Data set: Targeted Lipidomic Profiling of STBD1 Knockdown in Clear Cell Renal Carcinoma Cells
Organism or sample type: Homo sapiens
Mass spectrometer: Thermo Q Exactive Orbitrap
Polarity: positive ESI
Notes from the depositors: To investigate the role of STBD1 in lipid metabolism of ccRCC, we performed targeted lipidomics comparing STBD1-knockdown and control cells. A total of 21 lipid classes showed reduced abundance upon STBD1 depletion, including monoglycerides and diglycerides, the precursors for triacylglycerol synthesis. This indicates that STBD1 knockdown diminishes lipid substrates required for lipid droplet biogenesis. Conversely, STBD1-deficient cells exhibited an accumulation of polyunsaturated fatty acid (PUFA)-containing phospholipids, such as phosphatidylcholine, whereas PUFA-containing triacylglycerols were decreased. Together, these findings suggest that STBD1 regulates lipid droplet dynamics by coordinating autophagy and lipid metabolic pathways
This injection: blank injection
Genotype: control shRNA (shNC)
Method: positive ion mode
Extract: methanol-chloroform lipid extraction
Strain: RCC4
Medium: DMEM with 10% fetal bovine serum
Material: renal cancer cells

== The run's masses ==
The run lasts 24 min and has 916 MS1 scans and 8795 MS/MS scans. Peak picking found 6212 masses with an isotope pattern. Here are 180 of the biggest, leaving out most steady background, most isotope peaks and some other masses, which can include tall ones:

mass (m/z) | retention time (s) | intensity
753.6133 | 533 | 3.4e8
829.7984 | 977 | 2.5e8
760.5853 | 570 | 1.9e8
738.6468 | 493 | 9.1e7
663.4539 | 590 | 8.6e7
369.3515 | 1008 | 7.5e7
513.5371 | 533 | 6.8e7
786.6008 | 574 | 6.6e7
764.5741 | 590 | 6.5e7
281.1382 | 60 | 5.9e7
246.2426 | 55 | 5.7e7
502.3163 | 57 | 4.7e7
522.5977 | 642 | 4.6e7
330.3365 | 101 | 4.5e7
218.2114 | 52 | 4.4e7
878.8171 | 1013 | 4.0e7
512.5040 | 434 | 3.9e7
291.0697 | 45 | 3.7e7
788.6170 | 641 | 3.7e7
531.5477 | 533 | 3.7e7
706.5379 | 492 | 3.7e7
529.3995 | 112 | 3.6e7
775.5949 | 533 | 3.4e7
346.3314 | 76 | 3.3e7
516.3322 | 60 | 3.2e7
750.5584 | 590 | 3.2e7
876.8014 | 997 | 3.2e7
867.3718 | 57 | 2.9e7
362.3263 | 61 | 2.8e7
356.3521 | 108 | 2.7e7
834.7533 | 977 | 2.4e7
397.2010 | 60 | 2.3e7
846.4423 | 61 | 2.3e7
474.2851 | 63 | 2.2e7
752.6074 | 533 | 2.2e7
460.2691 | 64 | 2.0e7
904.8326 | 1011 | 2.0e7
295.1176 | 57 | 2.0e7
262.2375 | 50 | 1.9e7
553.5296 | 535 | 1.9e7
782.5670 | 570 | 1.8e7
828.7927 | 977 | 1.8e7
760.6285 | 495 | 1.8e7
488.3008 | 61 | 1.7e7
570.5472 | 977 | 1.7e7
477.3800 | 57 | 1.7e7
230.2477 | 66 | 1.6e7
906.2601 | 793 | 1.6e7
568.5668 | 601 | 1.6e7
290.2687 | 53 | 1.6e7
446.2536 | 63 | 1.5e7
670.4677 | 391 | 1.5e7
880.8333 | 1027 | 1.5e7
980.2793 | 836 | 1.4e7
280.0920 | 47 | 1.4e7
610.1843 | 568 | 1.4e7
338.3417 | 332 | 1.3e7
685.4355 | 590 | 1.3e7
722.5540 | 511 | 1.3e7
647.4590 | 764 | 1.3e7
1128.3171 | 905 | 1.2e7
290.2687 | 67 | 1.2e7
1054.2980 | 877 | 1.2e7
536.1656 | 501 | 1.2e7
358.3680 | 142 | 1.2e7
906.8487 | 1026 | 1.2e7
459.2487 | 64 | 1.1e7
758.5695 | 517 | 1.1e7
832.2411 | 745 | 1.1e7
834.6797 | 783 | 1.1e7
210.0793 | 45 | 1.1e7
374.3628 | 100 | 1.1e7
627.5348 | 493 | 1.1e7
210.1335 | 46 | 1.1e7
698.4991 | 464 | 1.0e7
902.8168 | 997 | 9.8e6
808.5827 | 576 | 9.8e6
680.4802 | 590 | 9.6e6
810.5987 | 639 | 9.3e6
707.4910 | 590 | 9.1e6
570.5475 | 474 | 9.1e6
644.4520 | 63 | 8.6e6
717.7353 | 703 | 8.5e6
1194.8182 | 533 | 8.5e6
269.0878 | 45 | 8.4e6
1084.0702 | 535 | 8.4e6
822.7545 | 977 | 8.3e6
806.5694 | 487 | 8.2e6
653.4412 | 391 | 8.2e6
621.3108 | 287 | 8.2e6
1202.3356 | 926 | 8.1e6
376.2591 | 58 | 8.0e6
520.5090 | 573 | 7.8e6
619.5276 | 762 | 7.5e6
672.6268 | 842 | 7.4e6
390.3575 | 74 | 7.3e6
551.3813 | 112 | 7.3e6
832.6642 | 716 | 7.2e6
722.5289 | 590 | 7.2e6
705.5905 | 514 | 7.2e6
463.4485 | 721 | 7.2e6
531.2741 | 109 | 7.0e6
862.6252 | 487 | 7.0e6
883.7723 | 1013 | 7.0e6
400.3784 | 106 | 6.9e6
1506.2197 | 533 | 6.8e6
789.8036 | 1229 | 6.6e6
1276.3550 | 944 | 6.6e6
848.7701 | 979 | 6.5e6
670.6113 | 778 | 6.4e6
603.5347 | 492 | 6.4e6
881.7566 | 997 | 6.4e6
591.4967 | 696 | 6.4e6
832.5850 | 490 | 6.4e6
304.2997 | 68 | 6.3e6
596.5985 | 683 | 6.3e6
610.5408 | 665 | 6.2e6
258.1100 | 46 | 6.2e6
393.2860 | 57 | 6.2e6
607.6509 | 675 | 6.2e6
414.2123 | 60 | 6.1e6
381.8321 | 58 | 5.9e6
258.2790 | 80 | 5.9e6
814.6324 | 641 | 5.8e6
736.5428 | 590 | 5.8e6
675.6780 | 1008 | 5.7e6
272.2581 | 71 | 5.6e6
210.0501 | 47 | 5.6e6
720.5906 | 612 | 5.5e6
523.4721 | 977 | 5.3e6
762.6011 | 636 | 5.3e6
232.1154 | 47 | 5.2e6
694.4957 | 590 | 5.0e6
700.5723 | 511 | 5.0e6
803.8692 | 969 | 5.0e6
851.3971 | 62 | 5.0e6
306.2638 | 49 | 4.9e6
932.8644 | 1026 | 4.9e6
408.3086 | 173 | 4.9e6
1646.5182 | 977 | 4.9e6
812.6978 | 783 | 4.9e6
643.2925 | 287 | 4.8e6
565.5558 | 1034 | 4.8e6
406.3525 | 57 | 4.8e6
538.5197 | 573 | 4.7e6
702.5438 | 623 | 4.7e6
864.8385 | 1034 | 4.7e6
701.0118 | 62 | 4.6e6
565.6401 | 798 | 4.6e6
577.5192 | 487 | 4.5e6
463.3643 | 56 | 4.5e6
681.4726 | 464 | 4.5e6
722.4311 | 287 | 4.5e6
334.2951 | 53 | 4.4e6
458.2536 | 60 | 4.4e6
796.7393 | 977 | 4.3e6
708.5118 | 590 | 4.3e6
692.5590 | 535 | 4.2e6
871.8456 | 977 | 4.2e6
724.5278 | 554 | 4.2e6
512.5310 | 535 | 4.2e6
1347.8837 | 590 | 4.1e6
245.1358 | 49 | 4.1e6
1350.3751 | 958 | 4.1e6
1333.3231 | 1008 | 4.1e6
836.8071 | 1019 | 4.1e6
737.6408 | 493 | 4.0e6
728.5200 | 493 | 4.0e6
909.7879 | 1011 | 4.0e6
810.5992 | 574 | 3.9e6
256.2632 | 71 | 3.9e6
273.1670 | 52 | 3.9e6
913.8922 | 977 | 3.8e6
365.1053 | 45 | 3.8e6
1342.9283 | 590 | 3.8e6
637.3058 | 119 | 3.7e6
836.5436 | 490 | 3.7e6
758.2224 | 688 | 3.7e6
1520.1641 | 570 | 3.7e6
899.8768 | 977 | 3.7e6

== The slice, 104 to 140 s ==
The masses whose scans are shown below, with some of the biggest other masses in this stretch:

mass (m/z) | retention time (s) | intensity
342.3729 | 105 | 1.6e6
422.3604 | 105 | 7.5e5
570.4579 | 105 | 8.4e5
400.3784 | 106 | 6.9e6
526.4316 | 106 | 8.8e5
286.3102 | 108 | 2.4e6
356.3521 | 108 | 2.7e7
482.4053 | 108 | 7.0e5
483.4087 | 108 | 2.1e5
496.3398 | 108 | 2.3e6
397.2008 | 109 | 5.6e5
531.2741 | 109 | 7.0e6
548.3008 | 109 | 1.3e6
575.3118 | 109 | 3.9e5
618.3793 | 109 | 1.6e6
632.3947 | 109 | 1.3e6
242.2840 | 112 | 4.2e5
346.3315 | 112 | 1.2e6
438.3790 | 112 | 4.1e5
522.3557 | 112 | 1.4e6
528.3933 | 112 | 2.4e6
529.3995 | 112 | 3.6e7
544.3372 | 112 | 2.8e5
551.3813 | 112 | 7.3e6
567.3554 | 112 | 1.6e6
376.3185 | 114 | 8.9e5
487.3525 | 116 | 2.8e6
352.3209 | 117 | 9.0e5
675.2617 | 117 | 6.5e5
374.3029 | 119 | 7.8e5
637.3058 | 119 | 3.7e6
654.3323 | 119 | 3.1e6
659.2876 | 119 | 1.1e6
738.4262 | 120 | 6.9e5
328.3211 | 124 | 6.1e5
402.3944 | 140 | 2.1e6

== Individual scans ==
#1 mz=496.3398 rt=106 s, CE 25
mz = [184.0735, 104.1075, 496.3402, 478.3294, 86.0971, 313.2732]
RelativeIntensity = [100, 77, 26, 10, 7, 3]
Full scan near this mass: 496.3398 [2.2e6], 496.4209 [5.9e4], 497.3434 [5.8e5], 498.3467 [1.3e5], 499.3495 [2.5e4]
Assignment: Level 3: LPC 16:0 | C24H50NO7P | [M+H]+.
Fragment ions: 86.0971: C5H12N+; 104.1075: C5H14NO+; 184.0735: C5H15NO4P+; 496.3402: C24H51NO7P+ precursor

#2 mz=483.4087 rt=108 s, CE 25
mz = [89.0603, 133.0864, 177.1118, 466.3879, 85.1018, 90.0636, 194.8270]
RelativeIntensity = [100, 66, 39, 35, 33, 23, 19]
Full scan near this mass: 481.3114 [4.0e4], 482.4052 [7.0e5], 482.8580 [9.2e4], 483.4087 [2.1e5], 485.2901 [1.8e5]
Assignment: Ion C25H56NO7+, likely [M+NH4]+ of C25H52O7; structure open. Class: Organooxygen compounds. The selected precursor is its M+1 isotope peak.

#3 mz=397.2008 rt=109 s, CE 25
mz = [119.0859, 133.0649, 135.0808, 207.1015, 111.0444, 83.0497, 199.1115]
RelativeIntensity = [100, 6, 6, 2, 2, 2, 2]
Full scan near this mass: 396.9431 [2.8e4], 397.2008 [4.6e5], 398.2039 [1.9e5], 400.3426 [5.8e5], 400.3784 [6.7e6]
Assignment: The ion is C24H29O5+.
Fragment ions: 119.0859: C9H11+; 133.0649: C9H9O+; 135.0808: C9H11O+
Possible structures for C24H30O6 [M+H-H2O]+ (probability): Dimethyldibenzylidene sorbitol, Cc1ccc(C2OC3COC(c4ccc(C)c(C)c4)OC3C(C(O)CO)O2)cc1C, p=0.21; Cc1ccc(C)c(C2OC3COC(c4cc(C)ccc4C)OC3C(C(O)CO)O2)c1, p=0.07; none of these, p=0.72

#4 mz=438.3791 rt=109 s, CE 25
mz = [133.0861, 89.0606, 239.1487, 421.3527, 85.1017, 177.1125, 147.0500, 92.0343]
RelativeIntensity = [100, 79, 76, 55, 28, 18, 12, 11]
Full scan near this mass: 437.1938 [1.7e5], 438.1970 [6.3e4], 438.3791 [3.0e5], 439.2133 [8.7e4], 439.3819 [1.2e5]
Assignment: Ion C23H52NO6+, likely [M+NH4]+ of C23H48O6; structure open. Class: Organooxygen compounds.
Fragment ions: 85.1017: C6H13+

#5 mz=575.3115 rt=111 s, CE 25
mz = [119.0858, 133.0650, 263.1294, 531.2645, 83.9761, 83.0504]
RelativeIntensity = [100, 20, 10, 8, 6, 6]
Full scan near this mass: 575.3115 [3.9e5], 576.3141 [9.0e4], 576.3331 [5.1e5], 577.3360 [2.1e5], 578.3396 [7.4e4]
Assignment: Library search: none. Ranked ion formulas (unconfirmed): C34H43N2O6+ 0.43. By mass alone: 133.0650 C9H9O+, 119.0858 C9H11+.

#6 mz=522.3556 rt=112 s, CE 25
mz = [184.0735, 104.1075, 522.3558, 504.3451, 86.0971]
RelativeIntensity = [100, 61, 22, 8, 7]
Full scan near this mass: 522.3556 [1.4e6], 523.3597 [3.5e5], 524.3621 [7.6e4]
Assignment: lysophosphatidylcholine; LPC 18:1; C26H52NO7P; [M+H]+.
Fragment ions: 86.0971: C5H12N+; 104.1075: C5H14NO+; 184.0735: C5H15NO4P+; 522.3558: C26H53NO7P+ precursor

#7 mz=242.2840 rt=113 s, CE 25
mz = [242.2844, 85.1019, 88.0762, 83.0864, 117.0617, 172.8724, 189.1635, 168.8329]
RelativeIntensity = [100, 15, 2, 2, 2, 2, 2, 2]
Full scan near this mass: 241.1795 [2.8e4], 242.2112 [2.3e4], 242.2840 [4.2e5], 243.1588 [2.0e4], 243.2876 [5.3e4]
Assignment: The ion is C16H36N+. Class: Organonitrogen compounds.
Fragment ions: 83.0864: C6H11+; 85.1019: C6H13+ (loss of C10H23N); 242.2844: C16H36N+ precursor

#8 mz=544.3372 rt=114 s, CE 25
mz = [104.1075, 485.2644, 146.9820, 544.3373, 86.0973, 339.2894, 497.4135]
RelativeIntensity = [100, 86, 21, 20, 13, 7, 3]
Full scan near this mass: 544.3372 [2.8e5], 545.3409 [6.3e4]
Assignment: Appears at about the same time as scan 6, and together they fit one molecule, C26H52NO7P, as [M+H]+ there and [M+Na]+ here. [M+Na]+ of LPC 18:1, C26H52NO7P; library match, given at the level the spectrum supports.
Fragment ions: 86.0973: C5H12N+; 104.1075: C5H14NO+; 146.9820: C2H5NaO4P+; 339.2894: C19H40NaO3+; 544.3373: C26H52NNaO7P+ precursor

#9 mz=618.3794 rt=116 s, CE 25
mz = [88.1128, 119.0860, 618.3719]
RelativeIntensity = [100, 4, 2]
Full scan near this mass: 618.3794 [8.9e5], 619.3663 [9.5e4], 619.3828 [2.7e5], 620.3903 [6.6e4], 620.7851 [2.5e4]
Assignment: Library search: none. Ranked ion formulas (unconfirmed): C38H52NO6+ 0.69. Under C38H52NO6+: peaks explained: 119.0860 C9H11+, 88.1128 C5H14N+.

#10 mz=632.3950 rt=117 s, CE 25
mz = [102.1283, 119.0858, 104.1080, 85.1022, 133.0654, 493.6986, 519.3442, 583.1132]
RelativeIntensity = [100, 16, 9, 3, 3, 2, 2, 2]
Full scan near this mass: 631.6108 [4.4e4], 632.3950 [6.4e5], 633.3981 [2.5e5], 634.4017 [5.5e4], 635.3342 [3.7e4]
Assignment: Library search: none. Ranked ion formulas (unconfirmed): C39H54NO6+ 0.79. Under C39H54NO6+: fragments: 119.0858 C9H11+, 104.1080 C5H14NO+, 102.1283 C6H16N+.

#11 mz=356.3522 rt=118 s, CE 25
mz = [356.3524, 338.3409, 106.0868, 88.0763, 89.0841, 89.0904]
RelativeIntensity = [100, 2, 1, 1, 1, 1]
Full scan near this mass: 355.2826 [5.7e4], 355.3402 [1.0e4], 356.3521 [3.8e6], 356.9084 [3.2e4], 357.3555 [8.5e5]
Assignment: Ion formula probably C22H46NO2+.
Fragment ions: 88.0763: C4H10NO+; 106.0868: C4H12NO2+; 356.3524: C22H46NO2+ precursor
Possible structures (probability): n-oleyldiethanolamine, CCCCCCCCC=CCCCCCCCCN(CCO)CCO as [M+H]+, p=0.14; 16-cyclohexylhexadecanoic acid, O=C(O)CCCCCCCCCCCCCCCC1CCCCC1 as [M+NH4]+, p=0.05; none of these, p=0.81

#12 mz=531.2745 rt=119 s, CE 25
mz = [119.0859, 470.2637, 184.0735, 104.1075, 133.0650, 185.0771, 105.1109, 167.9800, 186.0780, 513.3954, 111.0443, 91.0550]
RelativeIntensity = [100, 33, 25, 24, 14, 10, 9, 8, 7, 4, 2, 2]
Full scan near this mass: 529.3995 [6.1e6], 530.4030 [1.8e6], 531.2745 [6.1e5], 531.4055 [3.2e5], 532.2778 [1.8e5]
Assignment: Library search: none. No formula scored well. By mass alone: 133.0650 C9H9O+, 119.0859 C9H11+, 104.1075 C5H14NO+.

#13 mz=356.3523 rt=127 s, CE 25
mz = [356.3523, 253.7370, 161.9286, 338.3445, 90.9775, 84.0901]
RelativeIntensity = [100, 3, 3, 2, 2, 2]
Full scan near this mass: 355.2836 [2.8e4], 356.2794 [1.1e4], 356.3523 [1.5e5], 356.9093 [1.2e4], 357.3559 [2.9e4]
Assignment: The ion is C22H46NO2+.

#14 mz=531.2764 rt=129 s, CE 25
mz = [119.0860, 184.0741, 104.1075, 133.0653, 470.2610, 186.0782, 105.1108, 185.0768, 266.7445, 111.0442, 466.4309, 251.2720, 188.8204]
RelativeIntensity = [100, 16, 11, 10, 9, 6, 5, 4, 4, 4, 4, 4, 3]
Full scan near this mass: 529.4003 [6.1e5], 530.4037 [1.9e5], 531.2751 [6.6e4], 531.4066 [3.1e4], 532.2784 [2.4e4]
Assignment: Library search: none. No formula scored well. By mass alone: 119.0860 C9H11+, 104.1075 C5H14NO+.

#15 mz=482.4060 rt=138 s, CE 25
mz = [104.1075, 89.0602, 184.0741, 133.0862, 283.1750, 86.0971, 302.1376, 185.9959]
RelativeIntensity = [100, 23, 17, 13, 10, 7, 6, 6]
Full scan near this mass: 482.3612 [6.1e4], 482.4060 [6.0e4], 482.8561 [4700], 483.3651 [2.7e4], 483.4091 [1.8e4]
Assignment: Ion formula probably C25H56NO7+. The spectrum may be mixed.

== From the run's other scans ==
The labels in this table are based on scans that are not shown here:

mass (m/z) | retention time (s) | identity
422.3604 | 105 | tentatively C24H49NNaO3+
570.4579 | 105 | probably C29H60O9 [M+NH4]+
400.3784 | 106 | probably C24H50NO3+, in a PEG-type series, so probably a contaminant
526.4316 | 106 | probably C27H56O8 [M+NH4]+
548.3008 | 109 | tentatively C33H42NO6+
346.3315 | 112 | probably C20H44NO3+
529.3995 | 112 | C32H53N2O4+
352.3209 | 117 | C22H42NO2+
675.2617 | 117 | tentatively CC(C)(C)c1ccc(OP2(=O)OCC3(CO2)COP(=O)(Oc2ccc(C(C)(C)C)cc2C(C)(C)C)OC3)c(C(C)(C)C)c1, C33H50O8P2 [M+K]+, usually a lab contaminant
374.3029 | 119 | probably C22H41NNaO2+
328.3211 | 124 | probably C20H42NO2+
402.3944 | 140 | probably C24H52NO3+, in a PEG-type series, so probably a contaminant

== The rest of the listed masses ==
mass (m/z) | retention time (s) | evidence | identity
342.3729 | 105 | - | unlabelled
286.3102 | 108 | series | probably a PEG-type polymer or detergent, one of a series with steps of C2H4O
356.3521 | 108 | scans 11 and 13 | tentatively C22H46NO2+, in a PEG-type series, so probably a contaminant
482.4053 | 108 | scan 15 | tentatively C25H56NO7+ (the spectrum may be mixed)
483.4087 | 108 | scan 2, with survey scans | probably an isotope peak of 482.4053
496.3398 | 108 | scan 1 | LPC 16:0, C24H50NO7P [M+H]+
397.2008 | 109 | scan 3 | C24H29O5+
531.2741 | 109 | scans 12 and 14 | unlabelled
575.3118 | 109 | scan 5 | unlabelled
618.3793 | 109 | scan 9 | unlabelled
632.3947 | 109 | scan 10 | unlabelled
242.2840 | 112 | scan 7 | C16H36N+, in a PEG-type series, so probably a contaminant
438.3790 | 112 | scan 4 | probably C23H48O6 [M+NH4]+
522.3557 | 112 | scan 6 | LPC 18:1, C26H52NO7P [M+H]+
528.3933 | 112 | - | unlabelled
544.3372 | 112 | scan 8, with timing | probably [M+Na]+ of the molecule that gives 522.3557 (LPC 18:1)
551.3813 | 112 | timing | probably [M+Na]+ of the molecule that gives 529.3995 (C32H52N2O4)
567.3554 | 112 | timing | probably [M+K]+ of the molecule that gives 529.3995 (C32H52N2O4)
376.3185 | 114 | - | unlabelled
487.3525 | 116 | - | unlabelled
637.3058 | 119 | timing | probably [M+H]+ of the molecule that gives 675.2617 (C33H50O8P2), usually a lab contaminant
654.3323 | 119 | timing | probably [M+NH4]+ of the molecule that gives 675.2617 (C33H50O8P2), usually a lab contaminant
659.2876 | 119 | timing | probably [M+Na]+ of the molecule that gives 675.2617 (C33H50O8P2), usually a lab contaminant
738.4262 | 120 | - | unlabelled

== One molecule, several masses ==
- At 112 s, 2 masses probably come from one molecule, LPC 18:1 (C26H52NO7P): 522.3557 [M+H]+ and 544.3372 [M+Na]+.
- At 112 s, 3 masses probably come from one molecule, C32H52N2O4: 529.3995 [M+H]+, 551.3813 [M+Na]+ and 567.3554 [M+K]+.
- At 117 s, 4 masses probably come from one molecule, tentatively CC(C)(C)c1ccc(OP2(=O)OCC3(CO2)COP(=O)(Oc2ccc(C(C)(C)C)cc2C(C)(C)C)OC3)c(C(C)(C)C)c1 (C33H50O8P2), usually a lab contaminant: 675.2617 [M+K]+, 637.3058 [M+H]+, 659.2876 [M+Na]+ and 654.3323 [M+NH4]+.